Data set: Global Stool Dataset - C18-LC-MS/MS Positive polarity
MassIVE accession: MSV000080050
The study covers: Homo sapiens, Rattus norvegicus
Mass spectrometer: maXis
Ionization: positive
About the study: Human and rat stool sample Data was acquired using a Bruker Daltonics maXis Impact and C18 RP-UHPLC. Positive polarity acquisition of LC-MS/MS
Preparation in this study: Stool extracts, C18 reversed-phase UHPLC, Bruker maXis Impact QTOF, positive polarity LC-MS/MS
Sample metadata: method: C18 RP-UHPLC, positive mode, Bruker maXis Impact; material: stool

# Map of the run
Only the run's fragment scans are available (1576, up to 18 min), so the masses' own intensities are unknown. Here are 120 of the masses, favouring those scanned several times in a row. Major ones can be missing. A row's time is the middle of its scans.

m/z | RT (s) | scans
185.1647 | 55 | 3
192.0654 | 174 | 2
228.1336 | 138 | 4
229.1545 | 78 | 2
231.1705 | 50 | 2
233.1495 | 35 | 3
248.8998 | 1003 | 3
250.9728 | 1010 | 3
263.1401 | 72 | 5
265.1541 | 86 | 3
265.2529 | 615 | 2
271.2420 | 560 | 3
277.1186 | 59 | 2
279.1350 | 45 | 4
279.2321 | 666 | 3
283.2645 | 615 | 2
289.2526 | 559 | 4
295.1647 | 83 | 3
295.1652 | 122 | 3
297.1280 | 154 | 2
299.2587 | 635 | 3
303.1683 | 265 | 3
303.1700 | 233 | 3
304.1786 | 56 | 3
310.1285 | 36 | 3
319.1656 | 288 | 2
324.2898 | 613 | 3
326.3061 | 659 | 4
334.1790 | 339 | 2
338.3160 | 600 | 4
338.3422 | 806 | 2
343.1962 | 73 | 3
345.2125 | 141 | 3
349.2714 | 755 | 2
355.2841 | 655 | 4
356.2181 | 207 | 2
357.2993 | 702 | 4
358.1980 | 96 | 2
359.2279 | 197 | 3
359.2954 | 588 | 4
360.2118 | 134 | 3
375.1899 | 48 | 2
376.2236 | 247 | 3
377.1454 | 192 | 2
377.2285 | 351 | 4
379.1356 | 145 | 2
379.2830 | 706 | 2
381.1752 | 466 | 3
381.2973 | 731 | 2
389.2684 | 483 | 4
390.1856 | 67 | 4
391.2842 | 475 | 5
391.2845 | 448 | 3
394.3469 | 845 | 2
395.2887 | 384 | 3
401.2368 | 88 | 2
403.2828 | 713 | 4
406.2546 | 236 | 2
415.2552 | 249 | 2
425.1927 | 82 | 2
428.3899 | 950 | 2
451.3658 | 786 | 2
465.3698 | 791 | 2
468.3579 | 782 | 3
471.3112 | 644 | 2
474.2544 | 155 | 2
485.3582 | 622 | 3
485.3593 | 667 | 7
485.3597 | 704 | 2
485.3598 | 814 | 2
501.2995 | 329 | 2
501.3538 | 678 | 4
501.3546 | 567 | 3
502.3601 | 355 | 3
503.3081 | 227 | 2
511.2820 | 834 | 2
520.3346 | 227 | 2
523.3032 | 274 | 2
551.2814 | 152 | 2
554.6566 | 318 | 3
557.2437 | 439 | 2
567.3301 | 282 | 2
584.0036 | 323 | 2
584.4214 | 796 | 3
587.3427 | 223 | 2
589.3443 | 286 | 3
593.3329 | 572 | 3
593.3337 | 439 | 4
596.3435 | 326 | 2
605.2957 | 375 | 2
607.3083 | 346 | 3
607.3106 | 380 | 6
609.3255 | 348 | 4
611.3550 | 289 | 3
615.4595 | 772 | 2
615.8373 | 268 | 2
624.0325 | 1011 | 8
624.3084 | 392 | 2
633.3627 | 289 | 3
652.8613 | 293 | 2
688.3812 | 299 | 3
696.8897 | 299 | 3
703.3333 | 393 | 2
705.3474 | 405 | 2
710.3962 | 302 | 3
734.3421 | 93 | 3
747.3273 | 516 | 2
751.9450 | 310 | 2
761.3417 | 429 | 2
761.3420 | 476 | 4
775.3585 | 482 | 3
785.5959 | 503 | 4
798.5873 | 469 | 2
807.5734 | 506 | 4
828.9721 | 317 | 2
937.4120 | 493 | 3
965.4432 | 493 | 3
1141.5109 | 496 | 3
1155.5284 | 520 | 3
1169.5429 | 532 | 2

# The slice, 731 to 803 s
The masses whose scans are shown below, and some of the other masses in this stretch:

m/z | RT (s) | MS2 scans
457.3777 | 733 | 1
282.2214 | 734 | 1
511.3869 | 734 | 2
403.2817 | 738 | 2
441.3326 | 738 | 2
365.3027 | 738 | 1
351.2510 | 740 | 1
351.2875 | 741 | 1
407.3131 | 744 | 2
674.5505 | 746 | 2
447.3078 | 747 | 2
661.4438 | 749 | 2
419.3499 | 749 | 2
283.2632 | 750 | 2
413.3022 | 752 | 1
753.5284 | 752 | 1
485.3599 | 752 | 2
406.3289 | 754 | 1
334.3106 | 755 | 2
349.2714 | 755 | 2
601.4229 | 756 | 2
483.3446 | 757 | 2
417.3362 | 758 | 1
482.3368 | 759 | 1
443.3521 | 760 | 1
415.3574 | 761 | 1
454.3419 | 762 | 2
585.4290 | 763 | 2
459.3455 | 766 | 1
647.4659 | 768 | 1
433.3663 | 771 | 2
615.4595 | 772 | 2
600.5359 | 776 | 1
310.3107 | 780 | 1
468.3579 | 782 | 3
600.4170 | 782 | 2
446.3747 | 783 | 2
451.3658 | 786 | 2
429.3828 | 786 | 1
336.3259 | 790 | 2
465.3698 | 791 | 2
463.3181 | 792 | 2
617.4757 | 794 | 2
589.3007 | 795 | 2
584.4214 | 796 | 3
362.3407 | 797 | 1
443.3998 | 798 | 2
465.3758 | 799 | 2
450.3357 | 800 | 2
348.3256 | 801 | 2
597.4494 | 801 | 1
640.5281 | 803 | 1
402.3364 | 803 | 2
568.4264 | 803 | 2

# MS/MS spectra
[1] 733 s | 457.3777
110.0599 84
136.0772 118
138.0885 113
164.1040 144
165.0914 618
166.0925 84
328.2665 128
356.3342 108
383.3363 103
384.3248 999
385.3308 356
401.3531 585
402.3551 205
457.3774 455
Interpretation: Tentative composition C29H49N2O2+. Confidence 0.53.
Fragment ions:
- m/z 110.0599 C6H8NO+
- m/z 165.0914 C10H13O2+
- m/z 384.3248 C26H42NO+
- m/z 401.3531 C26H45N2O+
- m/z 457.3774 C29H49N2O2+ precursor

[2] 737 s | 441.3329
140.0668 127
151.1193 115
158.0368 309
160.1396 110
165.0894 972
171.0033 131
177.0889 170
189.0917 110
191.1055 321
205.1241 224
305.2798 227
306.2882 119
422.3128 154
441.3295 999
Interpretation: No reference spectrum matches. No formula scored well.

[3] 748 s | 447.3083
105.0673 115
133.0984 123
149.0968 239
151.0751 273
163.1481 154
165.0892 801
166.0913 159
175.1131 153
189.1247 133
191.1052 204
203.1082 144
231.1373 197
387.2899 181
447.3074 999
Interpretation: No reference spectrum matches. No formula scored well. Fragments with one fitting formula: 163.1481 C12H19+, 149.0968 C10H13O+.

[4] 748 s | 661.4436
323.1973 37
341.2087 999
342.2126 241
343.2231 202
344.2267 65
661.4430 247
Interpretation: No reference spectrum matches. Formula candidates: C37H61N2O8+ 0.49.

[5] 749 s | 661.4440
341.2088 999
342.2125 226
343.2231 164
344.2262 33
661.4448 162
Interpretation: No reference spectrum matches. Formula candidates: C37H61N2O8+ 0.54. If right, neutral C37H60N2O8, [M+H]+. Under C37H61N2O8+: fragment formulas: 343.2231 C17H31N2O5+, 341.2088 C22H29O3+.

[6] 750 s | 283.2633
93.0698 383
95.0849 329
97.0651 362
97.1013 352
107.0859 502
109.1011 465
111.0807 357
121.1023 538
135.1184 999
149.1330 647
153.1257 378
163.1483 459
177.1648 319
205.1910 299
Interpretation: Ion C18H35O2+, likely [M+H]+ of C18H34O2; structure open.

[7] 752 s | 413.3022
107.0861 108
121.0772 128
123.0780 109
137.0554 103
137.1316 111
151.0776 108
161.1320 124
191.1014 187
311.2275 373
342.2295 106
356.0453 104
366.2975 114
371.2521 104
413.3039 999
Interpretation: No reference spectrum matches. No formula scored well. Fragments with one fitting formula: 161.1320 C12H17+, 137.1316 C10H17+, 107.0861 C8H11+.

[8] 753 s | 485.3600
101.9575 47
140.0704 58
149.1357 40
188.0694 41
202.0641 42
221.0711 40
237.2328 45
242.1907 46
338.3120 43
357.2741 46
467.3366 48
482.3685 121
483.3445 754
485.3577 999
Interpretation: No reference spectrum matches. Formula candidates: C26H49N2O6+ 0.08.

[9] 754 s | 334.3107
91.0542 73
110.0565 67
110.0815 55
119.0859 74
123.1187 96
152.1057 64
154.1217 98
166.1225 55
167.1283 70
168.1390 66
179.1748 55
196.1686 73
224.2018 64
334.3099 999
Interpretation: Tentative composition C22H40NO+.

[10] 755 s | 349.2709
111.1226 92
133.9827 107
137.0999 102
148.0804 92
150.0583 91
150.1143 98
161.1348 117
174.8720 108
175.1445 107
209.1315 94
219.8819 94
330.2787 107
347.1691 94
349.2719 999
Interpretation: Tentative composition C20H38NaO3+. This ion alone may not settle the call.

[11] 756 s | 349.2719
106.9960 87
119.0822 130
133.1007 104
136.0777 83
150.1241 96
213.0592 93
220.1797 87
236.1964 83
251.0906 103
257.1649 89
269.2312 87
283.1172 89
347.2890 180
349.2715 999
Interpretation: Tentative composition C20H38NaO3+. This ion alone may not settle the call.

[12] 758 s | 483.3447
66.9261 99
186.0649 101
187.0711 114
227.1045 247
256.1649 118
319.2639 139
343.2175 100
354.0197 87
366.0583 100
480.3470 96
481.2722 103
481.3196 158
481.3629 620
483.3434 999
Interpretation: Tentative composition C29H48NaO4+. This ion alone may not settle the call.

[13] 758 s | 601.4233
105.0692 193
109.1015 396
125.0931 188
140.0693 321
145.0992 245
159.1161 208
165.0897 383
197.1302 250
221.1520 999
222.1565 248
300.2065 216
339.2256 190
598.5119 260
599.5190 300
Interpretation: Tentative composition C40H57O4+. A better scan would help confirm this.

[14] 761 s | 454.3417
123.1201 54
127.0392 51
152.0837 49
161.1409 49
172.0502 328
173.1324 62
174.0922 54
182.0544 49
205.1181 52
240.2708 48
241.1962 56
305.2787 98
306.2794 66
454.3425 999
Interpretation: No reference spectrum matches. No formula scored well. Fragments with one fitting formula: 173.1324 C13H17+, 127.0392 C6H7O3+.

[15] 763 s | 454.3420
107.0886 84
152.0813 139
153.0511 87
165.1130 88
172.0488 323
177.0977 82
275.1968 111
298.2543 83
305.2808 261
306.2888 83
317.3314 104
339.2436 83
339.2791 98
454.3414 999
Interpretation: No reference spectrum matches. No formula scored well. Fragments with one fitting formula: 152.0813 C7H10N3O+.

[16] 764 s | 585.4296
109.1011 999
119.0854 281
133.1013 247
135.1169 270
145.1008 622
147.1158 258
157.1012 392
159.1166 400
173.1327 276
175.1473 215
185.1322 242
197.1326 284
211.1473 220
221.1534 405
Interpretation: Ion C40H57O3+, likely [M+H]+ of C40H56O3; structure open. Confidence 0.81. Class: Prenol lipids.
Chance of each structure for C40H56O3 [M+H]+:
- 0.24 Antheraxanthin, CC(C=CC=C(C)C=CC1=C(C)CC(O)CC1(C)C)=CC=CC=C(C)C=CC=C(C)C=CC12OC1(C)CC(O)CC2(C)C
- 0.21 capsanthin, CC(C=CC=C(C)C=CC(=O)C1(C)CC(O)CC1(C)C)=CC=CC=C(C)C=CC=C(C)C=CC1=C(C)CC(O)CC1(C)C
- 0.04 CC(=O)CCCC(C)(C)C(=O)C=CC(C)=CC=CC(C)=CC=CC=C(C)C=CC=C(C)C=CC12OC1(C)CCCC2(C)C
- 0.51 something else
Fragment ions:
- m/z 109.1011 C8H13+
- m/z 119.0854 C9H11+
- m/z 133.1013 C10H13+
- m/z 135.1169 C10H15+
- m/z 145.1008 C11H13+
- m/z 147.1158 C11H15+
- m/z 157.1012 C12H13+
- m/z 159.1166 C12H15+
- m/z 173.1327 C13H17+
- m/z 175.1473 C13H19+
- m/z 185.1322 C14H17+
- m/z 197.1326 C15H17+
- m/z 211.1473 C16H19+
- m/z 221.1534 C14H21O2+

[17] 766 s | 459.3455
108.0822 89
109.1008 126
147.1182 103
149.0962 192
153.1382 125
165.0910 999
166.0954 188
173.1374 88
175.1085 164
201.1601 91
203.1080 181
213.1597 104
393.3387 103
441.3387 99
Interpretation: Tentative composition C29H47O4+. Confidence 0.77. Class: Prenol lipids.
Fragment ions:
- m/z 109.1008 C8H13+
- m/z 149.0962 C10H13O+
- m/z 165.0910 C10H13O2+

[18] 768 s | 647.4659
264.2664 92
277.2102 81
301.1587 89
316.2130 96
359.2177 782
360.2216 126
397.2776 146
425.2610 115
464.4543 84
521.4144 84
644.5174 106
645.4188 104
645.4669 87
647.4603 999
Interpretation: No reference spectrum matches. No formula scored well.

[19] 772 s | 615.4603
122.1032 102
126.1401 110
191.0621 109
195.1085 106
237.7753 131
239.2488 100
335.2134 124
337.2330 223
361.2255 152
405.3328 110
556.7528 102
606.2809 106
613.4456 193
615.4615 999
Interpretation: Tentative composition C36H64NaO6+. This spectrum alone may not be enough to confirm it.

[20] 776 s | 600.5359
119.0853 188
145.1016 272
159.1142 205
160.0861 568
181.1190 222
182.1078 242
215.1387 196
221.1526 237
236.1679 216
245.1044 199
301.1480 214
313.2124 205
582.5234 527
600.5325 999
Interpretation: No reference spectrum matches. No formula scored well. Losses from the precursor: H2O to 582.5234. Fragments with one fitting formula: 160.0861 C9H10N3+, 145.1016 C11H13+, 119.0853 C9H11+.

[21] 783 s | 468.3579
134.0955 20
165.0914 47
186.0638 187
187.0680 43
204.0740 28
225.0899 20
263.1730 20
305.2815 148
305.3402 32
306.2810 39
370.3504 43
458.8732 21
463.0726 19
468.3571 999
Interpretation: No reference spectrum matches. No formula scored well. Fragments with one fitting formula: 134.0955 C9H12N+.

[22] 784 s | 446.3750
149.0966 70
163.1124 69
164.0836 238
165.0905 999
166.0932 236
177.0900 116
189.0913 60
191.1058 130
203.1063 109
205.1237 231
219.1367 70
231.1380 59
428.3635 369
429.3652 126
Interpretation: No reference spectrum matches. Formula candidates: C27H48N3O2+ 0.21; C25H53NO3P+ 0.20. Losses from the precursor: H2O to 428.3635. Fragments with one fitting formula: 163.1124 C11H15O+, 149.0966 C10H13O+.

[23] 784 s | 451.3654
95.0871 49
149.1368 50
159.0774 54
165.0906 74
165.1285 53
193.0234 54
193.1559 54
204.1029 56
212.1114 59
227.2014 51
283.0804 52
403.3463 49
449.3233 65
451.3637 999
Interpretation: Tentative composition C28H48N2NaO+. This ion alone may not settle the call.

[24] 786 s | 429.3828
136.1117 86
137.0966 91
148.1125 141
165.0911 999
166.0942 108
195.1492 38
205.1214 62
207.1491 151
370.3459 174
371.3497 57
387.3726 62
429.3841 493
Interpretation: Tentative composition C28H49N2O+. A better scan would help confirm this. Some main peaks are unassigned, so the spectrum may be mixed.

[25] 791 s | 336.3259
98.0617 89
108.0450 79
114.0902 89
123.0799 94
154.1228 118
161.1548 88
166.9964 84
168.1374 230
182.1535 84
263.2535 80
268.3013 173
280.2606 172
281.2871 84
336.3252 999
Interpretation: Tentative composition C22H42NO+.

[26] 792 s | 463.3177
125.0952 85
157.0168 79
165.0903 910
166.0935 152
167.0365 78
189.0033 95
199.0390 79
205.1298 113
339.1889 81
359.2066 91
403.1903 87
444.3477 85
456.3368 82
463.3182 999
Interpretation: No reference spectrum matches. No formula scored well.

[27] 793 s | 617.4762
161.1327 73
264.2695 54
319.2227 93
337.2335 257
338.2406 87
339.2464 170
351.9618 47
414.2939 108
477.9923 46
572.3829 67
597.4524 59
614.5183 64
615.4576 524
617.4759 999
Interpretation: Tentative composition C36H66NaO6+. A better scan would help confirm this.

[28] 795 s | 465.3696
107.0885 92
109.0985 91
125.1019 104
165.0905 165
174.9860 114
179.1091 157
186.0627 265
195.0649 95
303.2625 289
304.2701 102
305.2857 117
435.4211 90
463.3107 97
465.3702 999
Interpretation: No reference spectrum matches. No formula scored well.

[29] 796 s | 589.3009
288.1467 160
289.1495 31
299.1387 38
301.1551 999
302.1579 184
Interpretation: Ion C33H41N4O6+, likely [M+H]+ of C33H40N4O6; structure open. Confidence 0.78. Class: Tetrapyrroles and derivatives.
Chance of each structure for C33H40N4O6 [M+H]+:
- 0.25 CCC1=C(C)C(=Cc2[nH]c(Cc3[nH]c(C=C4NC(=O)C(CC)=C4C)c(C)c3CCC(=O)O)c(CCC(=O)O)c2C)NC1=O
- 0.20 CCC1=C(C)C(=Cc2[nH]c(Cc3[nH]c(C=C4NC(=O)C(C)=C4CC)c(C)c3CCC(=O)O)c(CCC(=O)O)c2C)NC1=O
- 0.06 CCC1=C(C)C(=O)N=C1Cc1[nH]c(Cc2[nH]c(CC3=NC(=O)C(C)=C3CC)c(C)c2CCC(=O)O)c(CCC(=O)O)c1C
- 0.04 CCC1=C(C)C(=O)NC1=Cc1[nH]c(Cc2[nH]c(CC3=NC(=O)C(C)=C3CC)c(CCC(=O)O)c2C)c(C)c1CCC(=O)O
- 0.45 something else
Fragment ions:
- m/z 288.1467 C16H20N2O3+•
- m/z 301.1551 C17H21N2O3+

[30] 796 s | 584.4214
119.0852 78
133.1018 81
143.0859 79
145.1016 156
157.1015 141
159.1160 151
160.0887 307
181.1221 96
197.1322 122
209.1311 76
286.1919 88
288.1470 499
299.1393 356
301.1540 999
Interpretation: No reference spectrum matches. No formula scored well. Fragments with one fitting formula: 159.1160 C12H15+, 157.1015 C12H13+, 145.1016 C11H13+, 143.0859 C11H11+, 133.1018 C10H13+, 119.0852 C9H11+.

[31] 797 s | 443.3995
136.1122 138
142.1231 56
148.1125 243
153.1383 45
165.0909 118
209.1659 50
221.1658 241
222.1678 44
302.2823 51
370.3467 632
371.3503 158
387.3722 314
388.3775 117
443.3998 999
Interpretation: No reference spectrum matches. Formula candidates: C29H51N2O+ 0.40. Fragments with one fitting formula: 153.1383 C9H17N2+, 148.1125 C10H14N+, 142.1231 C8H16NO+, 136.1122 C9H14N+.

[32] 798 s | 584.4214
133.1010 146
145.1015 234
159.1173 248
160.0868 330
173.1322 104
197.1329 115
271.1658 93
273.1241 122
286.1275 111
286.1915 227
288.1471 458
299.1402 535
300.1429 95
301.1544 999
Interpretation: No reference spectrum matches. No formula scored well. Fragments with one fitting formula: 173.1322 C13H17+, 159.1173 C12H15+, 145.1015 C11H13+, 133.1010 C10H13+.

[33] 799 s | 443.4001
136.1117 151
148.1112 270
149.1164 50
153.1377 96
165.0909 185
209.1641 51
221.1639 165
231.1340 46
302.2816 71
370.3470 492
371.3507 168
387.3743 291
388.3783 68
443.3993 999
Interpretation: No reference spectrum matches. Formula candidates: C29H51N2O+ 0.46. Fragments with one fitting formula: 153.1377 C9H17N2+, 148.1112 C10H14N+, 136.1117 C9H14N+.

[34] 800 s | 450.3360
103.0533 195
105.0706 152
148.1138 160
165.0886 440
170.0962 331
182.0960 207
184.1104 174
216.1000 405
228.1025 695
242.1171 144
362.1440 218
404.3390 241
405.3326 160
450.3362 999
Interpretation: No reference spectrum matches. No formula scored well. Fragments with one fitting formula: 170.0962 C12H12N+, 105.0706 C8H9+, 103.0533 C8H7+.

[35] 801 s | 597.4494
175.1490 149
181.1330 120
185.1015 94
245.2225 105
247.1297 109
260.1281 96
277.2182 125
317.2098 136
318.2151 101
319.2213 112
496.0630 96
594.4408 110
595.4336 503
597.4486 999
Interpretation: Tentative composition C36H62NaO5+. This ion alone may not settle the call.

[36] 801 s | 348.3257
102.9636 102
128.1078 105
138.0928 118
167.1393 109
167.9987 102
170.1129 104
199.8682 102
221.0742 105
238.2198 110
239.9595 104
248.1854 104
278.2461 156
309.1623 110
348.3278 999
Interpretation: Tentative composition C23H42NO+.

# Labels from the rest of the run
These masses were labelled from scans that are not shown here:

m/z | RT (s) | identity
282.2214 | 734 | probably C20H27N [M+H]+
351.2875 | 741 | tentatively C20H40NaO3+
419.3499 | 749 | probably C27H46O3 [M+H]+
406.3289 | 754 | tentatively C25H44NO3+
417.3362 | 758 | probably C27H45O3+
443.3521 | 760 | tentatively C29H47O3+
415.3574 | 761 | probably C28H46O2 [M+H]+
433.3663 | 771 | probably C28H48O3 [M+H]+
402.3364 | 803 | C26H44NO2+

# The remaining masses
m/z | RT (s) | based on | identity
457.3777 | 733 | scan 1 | tentatively C29H49N2O2+
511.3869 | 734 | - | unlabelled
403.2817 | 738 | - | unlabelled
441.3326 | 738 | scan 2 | unlabelled
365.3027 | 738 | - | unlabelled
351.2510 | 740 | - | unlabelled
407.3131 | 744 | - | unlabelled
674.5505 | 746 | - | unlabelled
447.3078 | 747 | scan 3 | unlabelled
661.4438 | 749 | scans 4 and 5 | unlabelled
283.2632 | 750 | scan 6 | probably C18H34O2 [M+H]+
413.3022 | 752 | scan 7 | unlabelled
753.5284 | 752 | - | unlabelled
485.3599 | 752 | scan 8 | unlabelled
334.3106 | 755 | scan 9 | tentatively C22H40NO+
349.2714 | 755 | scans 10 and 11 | tentatively C20H38NaO3+
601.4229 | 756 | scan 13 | tentatively C40H57O4+
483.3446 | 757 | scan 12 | tentatively C29H48NaO4+
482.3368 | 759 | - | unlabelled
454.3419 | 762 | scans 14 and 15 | unlabelled
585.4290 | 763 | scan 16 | probably C40H56O3 [M+H]+
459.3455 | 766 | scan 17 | tentatively C29H47O4+
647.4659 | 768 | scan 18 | unlabelled
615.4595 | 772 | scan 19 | tentatively C36H64NaO6+
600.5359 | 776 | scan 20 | unlabelled
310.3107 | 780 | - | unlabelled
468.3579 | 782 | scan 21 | unlabelled
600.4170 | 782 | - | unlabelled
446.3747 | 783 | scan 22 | unlabelled
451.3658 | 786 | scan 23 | tentatively C28H48N2NaO+
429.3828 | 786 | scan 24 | tentatively C28H49N2O+ (the spectrum may be mixed)
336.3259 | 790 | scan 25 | tentatively C22H42NO+
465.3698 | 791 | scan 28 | unlabelled
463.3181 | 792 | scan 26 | unlabelled
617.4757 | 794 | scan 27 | tentatively C36H66NaO6+
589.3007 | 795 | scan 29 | probably C33H40N4O6 [M+H]+
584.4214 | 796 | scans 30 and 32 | unlabelled
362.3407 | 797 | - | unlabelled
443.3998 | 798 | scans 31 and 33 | unlabelled
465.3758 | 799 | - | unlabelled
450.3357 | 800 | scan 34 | unlabelled
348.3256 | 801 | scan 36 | tentatively C23H42NO+
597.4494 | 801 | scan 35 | tentatively C36H62NaO5+
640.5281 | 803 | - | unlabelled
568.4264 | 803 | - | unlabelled